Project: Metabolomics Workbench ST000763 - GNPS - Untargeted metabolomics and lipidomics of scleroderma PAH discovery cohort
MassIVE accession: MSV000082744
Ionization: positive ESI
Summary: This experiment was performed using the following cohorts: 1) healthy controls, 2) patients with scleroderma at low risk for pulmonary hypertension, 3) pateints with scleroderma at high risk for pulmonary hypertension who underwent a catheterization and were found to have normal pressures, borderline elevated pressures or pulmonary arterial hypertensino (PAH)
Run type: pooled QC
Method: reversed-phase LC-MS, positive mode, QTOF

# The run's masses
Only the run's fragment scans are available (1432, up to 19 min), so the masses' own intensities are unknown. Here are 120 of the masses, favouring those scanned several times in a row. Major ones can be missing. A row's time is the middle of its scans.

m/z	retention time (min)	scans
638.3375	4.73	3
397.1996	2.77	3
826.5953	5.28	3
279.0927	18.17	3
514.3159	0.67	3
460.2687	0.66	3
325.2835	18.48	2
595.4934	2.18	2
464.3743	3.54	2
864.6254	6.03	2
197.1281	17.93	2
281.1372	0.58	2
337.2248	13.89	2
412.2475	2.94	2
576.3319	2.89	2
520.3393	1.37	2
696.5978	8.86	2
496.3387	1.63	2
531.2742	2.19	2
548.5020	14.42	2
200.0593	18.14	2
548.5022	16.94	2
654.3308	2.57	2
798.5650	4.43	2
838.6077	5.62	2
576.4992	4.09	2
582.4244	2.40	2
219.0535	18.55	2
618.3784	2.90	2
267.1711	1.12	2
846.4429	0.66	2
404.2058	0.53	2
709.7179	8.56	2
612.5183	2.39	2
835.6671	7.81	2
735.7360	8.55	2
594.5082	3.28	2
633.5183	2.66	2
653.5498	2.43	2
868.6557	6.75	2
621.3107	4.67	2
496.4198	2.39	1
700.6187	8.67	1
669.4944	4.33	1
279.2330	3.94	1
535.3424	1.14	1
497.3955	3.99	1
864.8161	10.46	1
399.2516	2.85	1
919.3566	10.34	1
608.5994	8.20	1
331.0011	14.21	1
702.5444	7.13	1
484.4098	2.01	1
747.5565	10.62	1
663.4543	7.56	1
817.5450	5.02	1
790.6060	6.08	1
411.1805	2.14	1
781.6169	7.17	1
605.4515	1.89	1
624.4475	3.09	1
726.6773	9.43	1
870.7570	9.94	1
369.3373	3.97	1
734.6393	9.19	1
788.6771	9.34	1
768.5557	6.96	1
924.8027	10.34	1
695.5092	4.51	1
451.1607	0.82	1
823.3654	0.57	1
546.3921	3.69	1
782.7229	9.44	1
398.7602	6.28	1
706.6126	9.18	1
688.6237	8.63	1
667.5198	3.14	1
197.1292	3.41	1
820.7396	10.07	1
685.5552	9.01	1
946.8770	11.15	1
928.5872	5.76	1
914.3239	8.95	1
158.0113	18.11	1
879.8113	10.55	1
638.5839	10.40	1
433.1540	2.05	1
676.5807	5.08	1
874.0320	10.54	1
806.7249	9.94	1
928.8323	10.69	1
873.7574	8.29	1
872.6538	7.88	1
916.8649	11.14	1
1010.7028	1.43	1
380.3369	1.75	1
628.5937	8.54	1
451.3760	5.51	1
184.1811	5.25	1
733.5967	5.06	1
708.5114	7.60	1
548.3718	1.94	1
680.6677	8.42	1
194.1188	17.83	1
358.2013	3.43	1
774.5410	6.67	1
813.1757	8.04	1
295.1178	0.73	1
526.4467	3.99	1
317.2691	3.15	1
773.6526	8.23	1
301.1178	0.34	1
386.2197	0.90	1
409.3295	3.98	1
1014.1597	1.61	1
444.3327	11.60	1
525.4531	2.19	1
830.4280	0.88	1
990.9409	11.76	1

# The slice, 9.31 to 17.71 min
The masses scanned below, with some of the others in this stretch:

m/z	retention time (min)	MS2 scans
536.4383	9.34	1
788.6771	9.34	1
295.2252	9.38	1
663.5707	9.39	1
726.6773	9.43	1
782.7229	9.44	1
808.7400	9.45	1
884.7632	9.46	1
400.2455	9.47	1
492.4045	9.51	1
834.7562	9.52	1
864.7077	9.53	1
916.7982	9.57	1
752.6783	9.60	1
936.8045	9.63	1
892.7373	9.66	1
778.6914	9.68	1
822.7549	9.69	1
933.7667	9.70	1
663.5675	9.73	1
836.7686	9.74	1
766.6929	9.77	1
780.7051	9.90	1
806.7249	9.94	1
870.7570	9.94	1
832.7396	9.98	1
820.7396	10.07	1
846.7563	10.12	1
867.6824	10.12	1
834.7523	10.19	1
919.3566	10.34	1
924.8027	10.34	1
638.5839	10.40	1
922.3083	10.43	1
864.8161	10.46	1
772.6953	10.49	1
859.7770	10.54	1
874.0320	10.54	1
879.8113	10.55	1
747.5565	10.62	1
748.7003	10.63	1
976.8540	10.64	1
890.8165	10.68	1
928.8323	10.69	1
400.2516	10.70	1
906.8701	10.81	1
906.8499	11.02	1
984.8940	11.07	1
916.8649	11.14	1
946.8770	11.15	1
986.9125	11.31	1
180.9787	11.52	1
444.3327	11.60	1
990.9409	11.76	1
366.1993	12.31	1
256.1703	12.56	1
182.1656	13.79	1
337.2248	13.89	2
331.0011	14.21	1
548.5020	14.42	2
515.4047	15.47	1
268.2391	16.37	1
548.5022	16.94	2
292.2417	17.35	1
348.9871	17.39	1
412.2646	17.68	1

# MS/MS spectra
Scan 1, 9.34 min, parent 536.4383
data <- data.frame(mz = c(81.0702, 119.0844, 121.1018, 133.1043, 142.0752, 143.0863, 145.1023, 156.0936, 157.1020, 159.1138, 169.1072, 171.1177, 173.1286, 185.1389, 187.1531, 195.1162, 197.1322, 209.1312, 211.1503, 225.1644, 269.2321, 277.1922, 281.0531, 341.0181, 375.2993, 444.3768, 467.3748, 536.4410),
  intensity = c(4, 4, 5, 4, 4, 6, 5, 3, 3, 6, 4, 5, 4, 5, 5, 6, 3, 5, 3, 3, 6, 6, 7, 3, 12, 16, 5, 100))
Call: Small ions: 171.1177 C13H15+, 157.1020 C12H13+, 145.1023 C11H13+, 143.0863 C11H11+, 121.1018 C9H13+, 81.0702 C6H9+.

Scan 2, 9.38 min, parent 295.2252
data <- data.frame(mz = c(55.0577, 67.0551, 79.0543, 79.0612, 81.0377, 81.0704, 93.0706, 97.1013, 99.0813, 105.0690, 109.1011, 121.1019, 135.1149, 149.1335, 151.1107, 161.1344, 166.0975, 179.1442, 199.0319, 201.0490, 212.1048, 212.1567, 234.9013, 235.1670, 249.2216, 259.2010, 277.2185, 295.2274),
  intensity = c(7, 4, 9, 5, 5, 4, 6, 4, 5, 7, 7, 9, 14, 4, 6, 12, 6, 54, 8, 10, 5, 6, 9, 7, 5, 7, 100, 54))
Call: C18H31O3+; most likely C18H30O3 as [M+H]+. No structure assigned. This scan alone may not settle the call.
Annotated peaks:
79.0543 = C6H7+
81.0704 = C6H9+
93.0706 = C7H9+
99.0813 = C6H11O+
109.1011 = C8H13+
121.1019 = C9H13+
149.1335 = C11H17+
179.1442 = C12H19O+
249.2216 = C17H29O+ loss of CH2O2
277.2185 = C18H29O2+ loss of H2O
295.2274 = precursor

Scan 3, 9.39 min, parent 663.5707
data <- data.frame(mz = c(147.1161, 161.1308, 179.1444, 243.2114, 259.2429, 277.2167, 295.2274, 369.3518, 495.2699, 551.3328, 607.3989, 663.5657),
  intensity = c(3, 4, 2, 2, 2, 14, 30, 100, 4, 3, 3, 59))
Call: Candidate ion formulas, none certain: C45H75O3+, score 0.63. If right, neutral C45H74O3, [M+H]+. Assuming C45H75O3+: fragment formulas: 369.3518 C27H45+, 295.2274 C18H31O3+, 277.2167 C18H29O2+.

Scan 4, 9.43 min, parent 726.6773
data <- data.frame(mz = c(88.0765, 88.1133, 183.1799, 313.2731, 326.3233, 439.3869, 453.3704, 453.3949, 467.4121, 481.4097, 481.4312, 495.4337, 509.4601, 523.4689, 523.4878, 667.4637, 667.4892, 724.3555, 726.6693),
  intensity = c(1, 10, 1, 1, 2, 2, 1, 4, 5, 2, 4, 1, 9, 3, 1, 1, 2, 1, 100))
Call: Small ions: 88.1133 C5H14N+, 88.0765 C4H10NO+.

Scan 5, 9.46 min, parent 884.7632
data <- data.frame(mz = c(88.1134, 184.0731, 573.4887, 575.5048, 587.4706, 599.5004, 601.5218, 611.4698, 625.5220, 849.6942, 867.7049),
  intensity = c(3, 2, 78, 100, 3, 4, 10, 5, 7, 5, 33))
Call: Ion formula probably C56H100NO6+.

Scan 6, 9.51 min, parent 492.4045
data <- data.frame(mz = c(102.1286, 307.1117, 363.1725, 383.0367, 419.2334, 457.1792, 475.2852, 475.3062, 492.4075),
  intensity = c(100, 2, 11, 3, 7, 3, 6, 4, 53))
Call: Small ions: 102.1286 C6H16N+. Candidate ion formulas, none certain: C30H54NO4+, score 0.23.

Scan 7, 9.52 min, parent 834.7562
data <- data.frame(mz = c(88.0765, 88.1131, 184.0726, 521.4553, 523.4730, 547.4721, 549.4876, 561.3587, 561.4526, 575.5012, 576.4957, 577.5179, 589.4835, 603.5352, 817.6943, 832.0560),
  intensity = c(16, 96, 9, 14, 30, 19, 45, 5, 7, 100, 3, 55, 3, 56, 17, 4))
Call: Ion formula C52H100NO6+; adduct and structure open.
Annotated peaks:
521.4553 = C33H61O4+
523.4730 = C33H63O4+
547.4721 = C35H63O4+
549.4876 = C35H65O4+
577.5179 = C37H69O4+
603.5352 = C39H71O4+

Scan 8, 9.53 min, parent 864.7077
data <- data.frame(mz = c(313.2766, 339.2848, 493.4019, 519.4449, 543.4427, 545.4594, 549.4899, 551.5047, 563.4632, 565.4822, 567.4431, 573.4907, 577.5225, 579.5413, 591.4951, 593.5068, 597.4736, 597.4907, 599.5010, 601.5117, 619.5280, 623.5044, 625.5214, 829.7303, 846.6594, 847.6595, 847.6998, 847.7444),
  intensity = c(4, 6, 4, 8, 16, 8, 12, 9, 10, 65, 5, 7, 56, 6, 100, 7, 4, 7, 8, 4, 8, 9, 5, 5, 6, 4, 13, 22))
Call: Ion formula C55H94NO6+; adduct and structure open. Class: Glycerolipids.
Annotated peaks:
543.4427 = C35H59O4+
545.4594 = C35H61O4+
549.4899 = C35H65O4+
551.5047 = C35H67O4+
565.4822 = C35H65O5+
567.4431 = C37H59O4+
573.4907 = C37H65O4+
577.5225 = C37H69O4+
597.4907 = C39H65O4+
619.5280 = C39H71O5+
623.5044 = C41H67O4+
625.5214 = C41H69O4+

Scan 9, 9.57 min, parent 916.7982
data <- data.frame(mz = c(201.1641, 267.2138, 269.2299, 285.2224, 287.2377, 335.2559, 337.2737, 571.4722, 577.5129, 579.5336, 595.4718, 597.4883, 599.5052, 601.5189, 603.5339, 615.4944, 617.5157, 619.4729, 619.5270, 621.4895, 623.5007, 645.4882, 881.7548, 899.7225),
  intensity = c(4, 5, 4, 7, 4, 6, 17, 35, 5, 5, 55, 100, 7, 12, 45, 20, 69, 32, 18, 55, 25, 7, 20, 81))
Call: Ion formula C57H106NO7+; adduct and structure open.

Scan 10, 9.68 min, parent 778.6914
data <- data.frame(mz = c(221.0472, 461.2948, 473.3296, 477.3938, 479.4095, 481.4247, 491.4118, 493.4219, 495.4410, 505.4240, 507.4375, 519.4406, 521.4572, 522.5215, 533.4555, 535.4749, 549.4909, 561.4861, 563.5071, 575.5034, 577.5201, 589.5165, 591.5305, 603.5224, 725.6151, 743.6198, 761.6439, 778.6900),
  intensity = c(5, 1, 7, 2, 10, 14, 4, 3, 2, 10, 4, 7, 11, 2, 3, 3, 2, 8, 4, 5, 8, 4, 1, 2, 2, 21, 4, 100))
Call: Ion formula C48H92NO6+; adduct and structure open. Class: Glycerolipids.
Annotated peaks:
477.3938 = C30H53O4+
479.4095 = C30H55O4+
481.4247 = C30H57O4+
491.4118 = C31H55O4+
495.4410 = C31H59O4+
505.4240 = C32H57O4+
519.4406 = C33H59O4+
521.4572 = C33H61O4+
533.4555 = C34H61O4+
535.4749 = C34H63O4+
549.4909 = C35H65O4+
561.4861 = C36H65O4+
563.5071 = C36H67O4+
575.5034 = C37H67O4+
577.5201 = C37H69O4+
778.6900 = precursor

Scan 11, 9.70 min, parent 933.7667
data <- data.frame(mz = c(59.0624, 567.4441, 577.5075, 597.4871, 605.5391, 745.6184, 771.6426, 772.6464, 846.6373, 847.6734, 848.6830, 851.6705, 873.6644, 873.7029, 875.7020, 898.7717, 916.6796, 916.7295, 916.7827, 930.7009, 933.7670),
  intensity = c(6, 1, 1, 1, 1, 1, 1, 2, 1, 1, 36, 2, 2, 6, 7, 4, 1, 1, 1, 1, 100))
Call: Ion formula probably C59H101N2O6+. This ion alone may not settle the call.

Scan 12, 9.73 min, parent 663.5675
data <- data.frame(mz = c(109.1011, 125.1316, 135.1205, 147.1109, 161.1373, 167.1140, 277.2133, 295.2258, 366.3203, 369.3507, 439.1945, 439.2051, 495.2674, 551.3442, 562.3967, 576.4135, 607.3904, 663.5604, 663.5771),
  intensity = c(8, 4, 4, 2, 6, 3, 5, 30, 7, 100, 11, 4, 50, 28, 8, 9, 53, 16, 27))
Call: Ion formula probably C45H75O3+.

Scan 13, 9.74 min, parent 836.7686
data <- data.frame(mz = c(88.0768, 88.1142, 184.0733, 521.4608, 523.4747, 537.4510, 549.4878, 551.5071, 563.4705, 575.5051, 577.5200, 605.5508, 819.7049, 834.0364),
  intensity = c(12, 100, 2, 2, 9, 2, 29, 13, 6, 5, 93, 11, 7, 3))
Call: Ion formula C52H102NO6+; adduct and structure open. Class: Glycerolipids.
Annotated peaks:
523.4747 = C33H63O4+
549.4878 = C35H65O4+
551.5071 = C35H67O4+
577.5200 = C37H69O4+
605.5508 = C39H73O4+

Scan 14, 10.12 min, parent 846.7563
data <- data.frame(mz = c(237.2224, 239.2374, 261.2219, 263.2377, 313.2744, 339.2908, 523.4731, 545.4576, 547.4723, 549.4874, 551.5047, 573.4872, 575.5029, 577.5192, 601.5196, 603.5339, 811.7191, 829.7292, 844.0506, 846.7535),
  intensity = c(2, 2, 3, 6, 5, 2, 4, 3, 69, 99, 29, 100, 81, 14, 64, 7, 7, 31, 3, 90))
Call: Level 3: TG 50:3 | C53H96O6 | [M+NH4]+.
Annotated peaks:
263.2377 = C18H31O+
313.2744 = C19H37O3+
547.4723 = C35H63O4+
549.4874 = C35H65O4+
551.5047 = C35H67O4+
573.4872 = C37H65O4+
575.5029 = C37H67O4+
577.5192 = C37H69O4+
601.5196 = C39H69O4+
603.5339 = C39H71O4+
811.7191 = C53H95O5+ loss of H2O + NH3
829.7292 = C53H97O6+ loss of NH3
846.7535 = precursor

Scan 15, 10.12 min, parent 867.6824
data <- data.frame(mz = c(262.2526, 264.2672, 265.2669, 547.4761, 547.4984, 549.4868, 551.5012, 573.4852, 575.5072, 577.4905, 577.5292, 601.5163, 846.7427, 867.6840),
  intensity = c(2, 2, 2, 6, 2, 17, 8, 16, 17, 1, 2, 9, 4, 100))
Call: Appears at about the same time as scan 14, and the two masses fit one molecule, C53H96O6, as [M+NH4]+ there and [M+K]+ here. The ion is then C53H96KO6+.
Annotated peaks:
547.4761 = C35H63O4+
549.4868 = C35H65O4+
575.5072 = C37H67O4+
601.5163 = C41H70K+
867.6840 = precursor

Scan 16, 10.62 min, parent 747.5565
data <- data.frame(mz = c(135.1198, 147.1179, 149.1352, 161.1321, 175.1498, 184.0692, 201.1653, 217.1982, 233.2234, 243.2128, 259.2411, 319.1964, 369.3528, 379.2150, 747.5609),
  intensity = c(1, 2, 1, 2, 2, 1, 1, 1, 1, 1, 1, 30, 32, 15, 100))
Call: Small ions: 161.1321 C12H17+, 147.1179 C11H15+.

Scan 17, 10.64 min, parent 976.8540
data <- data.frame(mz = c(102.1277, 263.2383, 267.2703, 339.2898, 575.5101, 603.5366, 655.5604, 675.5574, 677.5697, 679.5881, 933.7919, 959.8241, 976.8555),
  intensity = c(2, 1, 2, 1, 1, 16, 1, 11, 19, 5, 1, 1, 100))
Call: Ion formula probably C60H114NO8+.
Annotated peaks:
267.2703 = C18H35O+
339.2898 = C21H39O3+
603.5366 = C39H71O4+
675.5574 = C42H75O6+
677.5697 = C42H77O6+
679.5881 = C42H79O6+
976.8555 = precursor

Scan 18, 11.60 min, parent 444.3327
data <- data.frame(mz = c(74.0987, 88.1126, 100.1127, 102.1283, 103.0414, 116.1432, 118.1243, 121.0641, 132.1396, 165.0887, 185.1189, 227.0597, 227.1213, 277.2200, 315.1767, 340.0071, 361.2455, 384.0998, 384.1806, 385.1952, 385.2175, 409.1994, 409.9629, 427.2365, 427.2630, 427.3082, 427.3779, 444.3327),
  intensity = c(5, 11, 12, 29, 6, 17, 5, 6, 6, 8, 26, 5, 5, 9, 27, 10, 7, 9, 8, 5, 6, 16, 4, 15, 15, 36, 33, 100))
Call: Ion formula probably C24H46NO6+. The call may need more than this one scan.

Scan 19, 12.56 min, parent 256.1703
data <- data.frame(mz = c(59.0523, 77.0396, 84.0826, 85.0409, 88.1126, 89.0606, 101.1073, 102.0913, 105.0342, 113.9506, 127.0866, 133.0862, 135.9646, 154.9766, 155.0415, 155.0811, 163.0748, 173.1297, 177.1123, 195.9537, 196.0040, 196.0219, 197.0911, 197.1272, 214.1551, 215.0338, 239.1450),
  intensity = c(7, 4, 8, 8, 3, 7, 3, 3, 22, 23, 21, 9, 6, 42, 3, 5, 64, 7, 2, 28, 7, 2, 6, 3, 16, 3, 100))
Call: Precursor loses NH3 to 239.1450.

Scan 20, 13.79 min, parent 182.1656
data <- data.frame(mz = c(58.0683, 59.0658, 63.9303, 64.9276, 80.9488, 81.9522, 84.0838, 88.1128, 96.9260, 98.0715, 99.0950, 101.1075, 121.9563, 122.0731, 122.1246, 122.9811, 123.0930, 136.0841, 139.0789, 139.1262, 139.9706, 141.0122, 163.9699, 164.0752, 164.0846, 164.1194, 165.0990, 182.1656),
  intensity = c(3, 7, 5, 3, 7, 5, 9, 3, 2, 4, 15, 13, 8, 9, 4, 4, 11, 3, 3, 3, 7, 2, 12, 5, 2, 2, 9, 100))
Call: Ion formula probably C10H20N3+. This scan alone may not settle the call.

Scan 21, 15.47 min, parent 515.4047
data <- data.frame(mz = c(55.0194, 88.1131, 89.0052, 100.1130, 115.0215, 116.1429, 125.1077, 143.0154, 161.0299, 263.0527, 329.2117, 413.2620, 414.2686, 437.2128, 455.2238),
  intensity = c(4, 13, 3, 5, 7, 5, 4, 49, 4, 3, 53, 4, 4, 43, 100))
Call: Small ions: 100.1130 C6H14N+, 88.1131 C5H14N+.

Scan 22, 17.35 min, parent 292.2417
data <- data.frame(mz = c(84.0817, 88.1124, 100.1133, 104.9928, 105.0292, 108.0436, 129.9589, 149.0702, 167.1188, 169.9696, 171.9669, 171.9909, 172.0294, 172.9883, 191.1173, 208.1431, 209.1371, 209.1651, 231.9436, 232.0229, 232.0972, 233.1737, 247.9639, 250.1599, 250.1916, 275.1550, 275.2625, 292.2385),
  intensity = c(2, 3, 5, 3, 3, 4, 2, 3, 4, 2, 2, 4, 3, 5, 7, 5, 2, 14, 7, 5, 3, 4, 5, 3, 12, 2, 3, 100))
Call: Small ions: 100.1133 C6H14N+, 88.1124 C5H14N+, 84.0817 C5H10N+. Commonly read as 84.0817 (lysine or pipecolate immonium), though other structures fit.

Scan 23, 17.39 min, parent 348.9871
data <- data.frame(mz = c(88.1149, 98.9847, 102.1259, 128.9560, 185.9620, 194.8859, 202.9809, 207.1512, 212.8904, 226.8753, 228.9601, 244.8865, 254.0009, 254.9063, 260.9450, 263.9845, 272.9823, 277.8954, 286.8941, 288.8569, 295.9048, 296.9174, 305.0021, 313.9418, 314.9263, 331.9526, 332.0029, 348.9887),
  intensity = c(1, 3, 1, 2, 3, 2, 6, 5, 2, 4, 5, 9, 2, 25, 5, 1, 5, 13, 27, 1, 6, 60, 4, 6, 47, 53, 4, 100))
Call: Reads as inorganic or metal-containing ion.

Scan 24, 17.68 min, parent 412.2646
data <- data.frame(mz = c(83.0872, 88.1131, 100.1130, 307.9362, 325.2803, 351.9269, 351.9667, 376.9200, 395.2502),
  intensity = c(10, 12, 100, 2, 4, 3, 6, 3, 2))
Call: Candidate ion formulas, none certain: C29H34NO+, score 0.53. If right, neutral C29H33NO, [M+H]+. Assuming C29H34NO+: fragment formulas: 100.1130 C6H14N+, 88.1131 C5H14N+.

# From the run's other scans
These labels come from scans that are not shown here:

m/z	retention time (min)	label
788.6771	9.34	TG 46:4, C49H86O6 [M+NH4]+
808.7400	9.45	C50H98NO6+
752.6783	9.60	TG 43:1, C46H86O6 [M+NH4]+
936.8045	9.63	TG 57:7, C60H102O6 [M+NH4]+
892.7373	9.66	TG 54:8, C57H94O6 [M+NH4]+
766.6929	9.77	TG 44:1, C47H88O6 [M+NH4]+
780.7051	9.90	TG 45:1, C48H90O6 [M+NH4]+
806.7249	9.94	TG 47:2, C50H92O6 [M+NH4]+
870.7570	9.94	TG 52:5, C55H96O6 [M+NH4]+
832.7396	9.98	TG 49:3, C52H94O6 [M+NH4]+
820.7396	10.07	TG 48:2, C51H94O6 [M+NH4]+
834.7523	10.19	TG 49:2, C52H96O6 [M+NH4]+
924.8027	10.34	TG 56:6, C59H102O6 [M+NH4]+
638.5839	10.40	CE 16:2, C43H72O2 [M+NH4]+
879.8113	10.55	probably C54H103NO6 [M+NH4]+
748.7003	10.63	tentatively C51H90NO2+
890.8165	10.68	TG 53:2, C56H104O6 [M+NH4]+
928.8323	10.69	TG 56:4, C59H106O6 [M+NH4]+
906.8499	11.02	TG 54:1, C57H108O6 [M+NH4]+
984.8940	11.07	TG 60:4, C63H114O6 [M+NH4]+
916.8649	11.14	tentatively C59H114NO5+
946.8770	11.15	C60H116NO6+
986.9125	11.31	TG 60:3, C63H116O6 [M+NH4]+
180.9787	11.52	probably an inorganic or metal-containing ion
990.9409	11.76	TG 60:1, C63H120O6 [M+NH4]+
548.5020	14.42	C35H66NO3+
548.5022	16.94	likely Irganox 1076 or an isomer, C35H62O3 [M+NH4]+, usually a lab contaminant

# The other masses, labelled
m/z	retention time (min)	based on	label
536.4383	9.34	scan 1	not assigned
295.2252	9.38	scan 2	probably C18H30O3 [M+H]+
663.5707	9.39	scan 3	not assigned
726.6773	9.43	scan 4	not assigned
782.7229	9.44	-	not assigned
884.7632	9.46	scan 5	perhaps an isotope peak of C56H100NO6+
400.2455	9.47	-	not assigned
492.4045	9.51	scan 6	not assigned
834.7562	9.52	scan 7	C52H100NO6+
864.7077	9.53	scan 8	C55H94NO6+
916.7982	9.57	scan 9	probably C57H106NO7+
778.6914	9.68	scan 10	C48H92NO6+
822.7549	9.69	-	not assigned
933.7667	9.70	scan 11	tentatively C59H101N2O6+
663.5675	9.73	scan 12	tentatively C45H75O3+
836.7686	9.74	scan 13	C52H102NO6+
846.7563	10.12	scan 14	TG 50:3, C53H96O6 [M+NH4]+
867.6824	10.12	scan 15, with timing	probably [M+K]+ of the molecule that gives 846.7563 (TG 50:3)
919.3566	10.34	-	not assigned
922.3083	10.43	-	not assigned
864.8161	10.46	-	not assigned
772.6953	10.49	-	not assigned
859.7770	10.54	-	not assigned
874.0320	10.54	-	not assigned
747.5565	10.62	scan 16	not assigned
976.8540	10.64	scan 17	tentatively C60H114NO8+
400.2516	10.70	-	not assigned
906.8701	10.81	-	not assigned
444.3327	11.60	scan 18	tentatively C24H46NO6+
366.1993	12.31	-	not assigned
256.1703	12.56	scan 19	not assigned
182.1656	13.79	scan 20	tentatively C10H20N3+
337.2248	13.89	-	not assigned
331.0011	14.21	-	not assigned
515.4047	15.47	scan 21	not assigned
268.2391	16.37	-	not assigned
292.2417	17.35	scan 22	not assigned
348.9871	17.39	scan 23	probably an inorganic or metal-containing ion
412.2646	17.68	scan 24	not assigned

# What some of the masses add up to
- At 10.12 min, 2 masses probably come from one molecule, TG 50:3 (C53H96O6): 846.7563 [M+NH4]+ and 867.6824 [M+K]+.